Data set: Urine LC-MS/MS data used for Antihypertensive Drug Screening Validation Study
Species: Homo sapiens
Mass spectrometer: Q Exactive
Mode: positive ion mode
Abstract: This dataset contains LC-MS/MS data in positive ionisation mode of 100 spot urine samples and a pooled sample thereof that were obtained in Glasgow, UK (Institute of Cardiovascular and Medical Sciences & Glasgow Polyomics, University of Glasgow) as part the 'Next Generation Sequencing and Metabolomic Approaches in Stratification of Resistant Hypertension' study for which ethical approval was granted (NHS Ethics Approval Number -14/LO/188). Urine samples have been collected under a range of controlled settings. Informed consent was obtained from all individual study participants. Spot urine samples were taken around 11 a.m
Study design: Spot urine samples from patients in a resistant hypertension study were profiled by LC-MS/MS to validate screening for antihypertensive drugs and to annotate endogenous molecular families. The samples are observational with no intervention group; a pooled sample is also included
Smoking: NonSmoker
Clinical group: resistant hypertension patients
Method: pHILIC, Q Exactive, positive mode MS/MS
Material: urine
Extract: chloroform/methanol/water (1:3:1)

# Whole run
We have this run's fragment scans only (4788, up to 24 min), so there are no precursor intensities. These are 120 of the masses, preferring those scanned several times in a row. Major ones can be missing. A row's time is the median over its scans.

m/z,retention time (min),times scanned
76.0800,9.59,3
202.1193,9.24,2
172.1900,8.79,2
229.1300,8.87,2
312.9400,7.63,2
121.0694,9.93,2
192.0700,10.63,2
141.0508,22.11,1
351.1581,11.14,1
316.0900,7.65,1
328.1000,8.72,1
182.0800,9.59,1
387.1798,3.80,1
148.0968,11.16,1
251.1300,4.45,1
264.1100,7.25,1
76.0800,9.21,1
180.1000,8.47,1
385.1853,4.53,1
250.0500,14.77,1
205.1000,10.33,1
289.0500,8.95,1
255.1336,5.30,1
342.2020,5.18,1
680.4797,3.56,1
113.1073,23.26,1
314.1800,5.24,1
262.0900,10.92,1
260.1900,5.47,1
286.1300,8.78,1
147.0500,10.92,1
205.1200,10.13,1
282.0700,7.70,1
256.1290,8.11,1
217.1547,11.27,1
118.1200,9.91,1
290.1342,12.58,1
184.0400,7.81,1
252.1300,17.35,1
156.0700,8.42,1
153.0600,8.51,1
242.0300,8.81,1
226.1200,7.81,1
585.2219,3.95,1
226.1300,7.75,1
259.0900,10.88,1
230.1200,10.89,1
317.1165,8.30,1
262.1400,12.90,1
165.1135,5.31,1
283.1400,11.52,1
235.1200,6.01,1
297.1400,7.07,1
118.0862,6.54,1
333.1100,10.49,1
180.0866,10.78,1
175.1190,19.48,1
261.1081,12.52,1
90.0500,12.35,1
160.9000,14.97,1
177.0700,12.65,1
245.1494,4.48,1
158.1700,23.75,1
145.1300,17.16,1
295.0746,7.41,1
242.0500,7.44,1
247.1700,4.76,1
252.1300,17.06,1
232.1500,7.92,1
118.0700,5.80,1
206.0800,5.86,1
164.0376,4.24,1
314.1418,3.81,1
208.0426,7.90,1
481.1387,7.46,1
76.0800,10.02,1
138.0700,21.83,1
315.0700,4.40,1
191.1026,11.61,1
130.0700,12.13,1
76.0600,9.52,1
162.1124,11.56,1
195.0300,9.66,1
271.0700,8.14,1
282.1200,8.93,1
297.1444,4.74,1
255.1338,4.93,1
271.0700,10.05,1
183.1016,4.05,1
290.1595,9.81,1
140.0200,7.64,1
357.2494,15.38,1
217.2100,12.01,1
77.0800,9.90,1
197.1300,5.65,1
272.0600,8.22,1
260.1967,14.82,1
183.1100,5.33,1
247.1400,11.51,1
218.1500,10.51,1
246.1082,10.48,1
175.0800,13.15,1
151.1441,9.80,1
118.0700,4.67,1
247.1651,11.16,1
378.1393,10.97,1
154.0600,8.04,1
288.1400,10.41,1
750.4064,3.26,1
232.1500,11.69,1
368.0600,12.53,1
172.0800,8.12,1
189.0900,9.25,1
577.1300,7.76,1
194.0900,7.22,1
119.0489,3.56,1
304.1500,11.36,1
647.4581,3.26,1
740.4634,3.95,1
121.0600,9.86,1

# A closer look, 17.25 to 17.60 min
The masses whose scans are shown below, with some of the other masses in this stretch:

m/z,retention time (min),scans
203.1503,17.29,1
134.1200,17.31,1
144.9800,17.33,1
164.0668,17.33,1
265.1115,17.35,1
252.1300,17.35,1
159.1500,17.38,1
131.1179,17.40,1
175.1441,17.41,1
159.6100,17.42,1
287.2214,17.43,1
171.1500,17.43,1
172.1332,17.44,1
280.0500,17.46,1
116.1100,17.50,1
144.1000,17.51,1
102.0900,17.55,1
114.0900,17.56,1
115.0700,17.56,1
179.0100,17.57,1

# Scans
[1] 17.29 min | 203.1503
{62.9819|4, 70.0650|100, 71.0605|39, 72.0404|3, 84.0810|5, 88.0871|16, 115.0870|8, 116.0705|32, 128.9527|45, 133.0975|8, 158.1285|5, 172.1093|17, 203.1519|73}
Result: [M+H]+, C8H18N4O2, CN=C(NC)NCCCC(N)C(=O)O, Symmetric dimethylarginine [level 2].
Peak assignments: 203.1519: C8H19N4O2+ precursor; 158.1285: C7H16N3O+ (CH3NO lost); 133.0975: C5H13N2O2+ (C3H6N2 lost); 116.0705: C5H10NO2+ (C3H9N3 lost); 115.0870: C5H11N2O+ (C3H8N2O lost); 88.0871: C3H10N3+ (C5H9NO2 lost); 71.0605: C3H7N2+ (C5H12N2O2 lost); 70.0650: C4H8N+ (C4H11N3O2 lost)

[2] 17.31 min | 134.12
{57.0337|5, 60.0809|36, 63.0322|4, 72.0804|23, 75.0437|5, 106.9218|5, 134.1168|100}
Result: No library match. Formula: undetermined.

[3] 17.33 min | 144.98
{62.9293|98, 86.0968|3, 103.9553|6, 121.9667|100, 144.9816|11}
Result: Likely inorganic or metal-containing ion.

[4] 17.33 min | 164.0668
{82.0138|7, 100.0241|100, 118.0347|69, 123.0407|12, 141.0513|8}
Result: Probably not a sample metabolite as such: magnesium adduct ion, MgC6H10N3O+.

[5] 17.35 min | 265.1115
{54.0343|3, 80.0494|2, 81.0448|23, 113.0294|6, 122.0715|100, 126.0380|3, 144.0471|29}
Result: [M]+ of Thiamine (C12H17N4OS); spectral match. Cc1ncc(C[n+]2csc(CCO)c2C)c(=N)[nH]1.
Peak assignments: 144.0471: C6H10NOS+ (C6H7N3 lost); 126.0380: C6H8NS+ (C6H9N3O lost); 122.0715: C6H8N3+ (C6H9NOS lost); 81.0448: C4H5N2+ (C8H12N2OS lost); 80.0494: C5H6N+ (C7H11N3OS lost); 54.0343: C3H4N+

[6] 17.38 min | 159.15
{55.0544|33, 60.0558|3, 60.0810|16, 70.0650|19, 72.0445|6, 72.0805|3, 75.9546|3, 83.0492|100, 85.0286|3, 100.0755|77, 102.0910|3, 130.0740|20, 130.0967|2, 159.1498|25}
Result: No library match. Formula: undetermined. Low-mass fragments fit 100.0755 C5H10NO+, 72.0445 C3H6NO+, 70.0650 C4H8N+, 60.0810 C3H10N+, 55.0544 C4H7+. Possible markers: 70.0650 (proline immonium).

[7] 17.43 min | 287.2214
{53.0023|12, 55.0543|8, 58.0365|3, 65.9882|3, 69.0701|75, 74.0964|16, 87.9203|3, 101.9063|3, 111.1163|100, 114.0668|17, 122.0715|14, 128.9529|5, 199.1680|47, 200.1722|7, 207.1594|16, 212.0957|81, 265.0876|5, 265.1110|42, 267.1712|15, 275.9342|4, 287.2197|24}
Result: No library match. Formula: undetermined. Low-mass fragments fit 122.0715 C6H8N3+, 74.0964 C4H12N+, 69.0701 C5H9+, 55.0543 C4H7+.

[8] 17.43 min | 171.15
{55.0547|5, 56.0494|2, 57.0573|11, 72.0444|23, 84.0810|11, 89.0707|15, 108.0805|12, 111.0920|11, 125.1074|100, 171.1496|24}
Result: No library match. Formula: undetermined. Low-mass fragments fit 125.1074 C7H13N2+, 111.0920 C6H11N2+, 89.0707 C3H9N2O+, 84.0810 C5H10N+, 72.0444 C3H6NO+, 55.0547 C4H7+.

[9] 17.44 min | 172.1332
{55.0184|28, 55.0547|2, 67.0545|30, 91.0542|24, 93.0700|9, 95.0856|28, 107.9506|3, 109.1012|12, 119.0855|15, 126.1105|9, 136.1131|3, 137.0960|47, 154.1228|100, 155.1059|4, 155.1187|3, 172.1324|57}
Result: Neutral formula C9H17NO2 ([M+H]+); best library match gabapentin, SMILES NCC1(CC(=O)O)CCCCC1.
Peak assignments: 172.1324: C9H18NO2+ precursor; 155.1059: C9H15O2+ (NH3 lost); 154.1228: C9H16NO+ (H2O lost); 137.0960: C9H13O+ (H2O + NH3 lost); 136.1131: C9H14N+ (2 H2O lost); 119.0855: C9H11+ (2 H2O + NH3 lost); 109.1012: C8H13+ (CH5NO2 lost); 95.0856: C7H11+ (C2H7NO2 lost); 93.0700: C7H9+; 91.0542: C7H7+; 67.0545: C5H7+ (C4H11NO2 lost); 55.0184: C3H3O+ (C6H15NO lost)

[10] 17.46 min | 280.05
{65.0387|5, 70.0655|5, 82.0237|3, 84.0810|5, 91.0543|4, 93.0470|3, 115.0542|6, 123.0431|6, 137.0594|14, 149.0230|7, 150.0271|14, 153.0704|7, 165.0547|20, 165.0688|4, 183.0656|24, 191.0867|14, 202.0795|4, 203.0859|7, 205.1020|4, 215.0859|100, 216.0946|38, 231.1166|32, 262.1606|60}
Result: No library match. Formula: undetermined. Low-mass fragments fit 149.0230 C8H5O3+, 115.0542 C9H7+, 84.0810 C5H10N+, 70.0655 C4H8N+.

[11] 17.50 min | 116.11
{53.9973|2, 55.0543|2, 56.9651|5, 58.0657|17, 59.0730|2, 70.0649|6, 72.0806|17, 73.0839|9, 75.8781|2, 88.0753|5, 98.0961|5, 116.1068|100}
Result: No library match. Formula: undetermined.

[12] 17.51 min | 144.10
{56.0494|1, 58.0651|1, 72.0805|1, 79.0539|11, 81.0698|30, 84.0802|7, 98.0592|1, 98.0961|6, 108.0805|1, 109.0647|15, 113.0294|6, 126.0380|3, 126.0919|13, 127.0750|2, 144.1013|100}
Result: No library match. Formula: undetermined. Low-mass fragments fit 127.0750 C7H11O2+, 98.0961 C6H12N+, 81.0698 C6H9+.

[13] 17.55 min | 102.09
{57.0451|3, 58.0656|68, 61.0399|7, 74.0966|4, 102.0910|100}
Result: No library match. Formula: undetermined. Low-mass fragments fit 74.0966 C4H12N+, 58.0656 C3H8N+.

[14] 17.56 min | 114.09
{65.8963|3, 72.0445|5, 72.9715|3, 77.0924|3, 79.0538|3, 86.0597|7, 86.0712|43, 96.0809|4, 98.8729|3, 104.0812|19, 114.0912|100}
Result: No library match. Formula: undetermined. Low-mass fragments fit 96.0809 C6H10N+, 86.0712 C3H8N3+, 86.0597 C4H8NO+, 72.0445 C3H6NO+.

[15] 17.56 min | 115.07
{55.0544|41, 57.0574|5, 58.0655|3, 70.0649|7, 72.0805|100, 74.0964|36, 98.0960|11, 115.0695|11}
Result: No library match. Formula: undetermined.

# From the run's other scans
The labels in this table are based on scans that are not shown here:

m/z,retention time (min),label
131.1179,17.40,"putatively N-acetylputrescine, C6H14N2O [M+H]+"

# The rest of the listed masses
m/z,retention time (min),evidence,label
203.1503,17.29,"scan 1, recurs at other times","putatively Symmetric dimethylarginine, C8H18N4O2 [M+H]+ (perhaps background, or a peak's tail)"
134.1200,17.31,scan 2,unassigned
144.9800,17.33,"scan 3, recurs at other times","probably an inorganic or metal-containing ion (perhaps background, or a peak's tail)"
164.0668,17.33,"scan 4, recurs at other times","probably a magnesium adduct ion (perhaps background, or a peak's tail)"
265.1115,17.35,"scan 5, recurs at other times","putatively Thiamine, C12H17N4OS [M]+ (perhaps background, or a peak's tail)"
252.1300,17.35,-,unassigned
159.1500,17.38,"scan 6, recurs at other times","unassigned (perhaps background, or a peak's tail)"
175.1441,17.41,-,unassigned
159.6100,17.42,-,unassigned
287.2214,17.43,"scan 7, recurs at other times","unassigned (perhaps background, or a peak's tail)"
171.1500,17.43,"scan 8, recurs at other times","unassigned (perhaps background, or a peak's tail)"
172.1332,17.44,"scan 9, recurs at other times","putatively gabapentin, C9H17NO2 [M+H]+ (perhaps background, or a peak's tail)"
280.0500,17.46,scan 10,unassigned
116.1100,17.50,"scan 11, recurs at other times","unassigned (perhaps background, or a peak's tail)"
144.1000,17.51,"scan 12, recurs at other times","unassigned (perhaps background, or a peak's tail)"
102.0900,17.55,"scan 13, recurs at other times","unassigned (perhaps background, or a peak's tail)"
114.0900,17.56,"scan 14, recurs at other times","unassigned (perhaps background, or a peak's tail)"
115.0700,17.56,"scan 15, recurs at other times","unassigned (perhaps background, or a peak's tail)"
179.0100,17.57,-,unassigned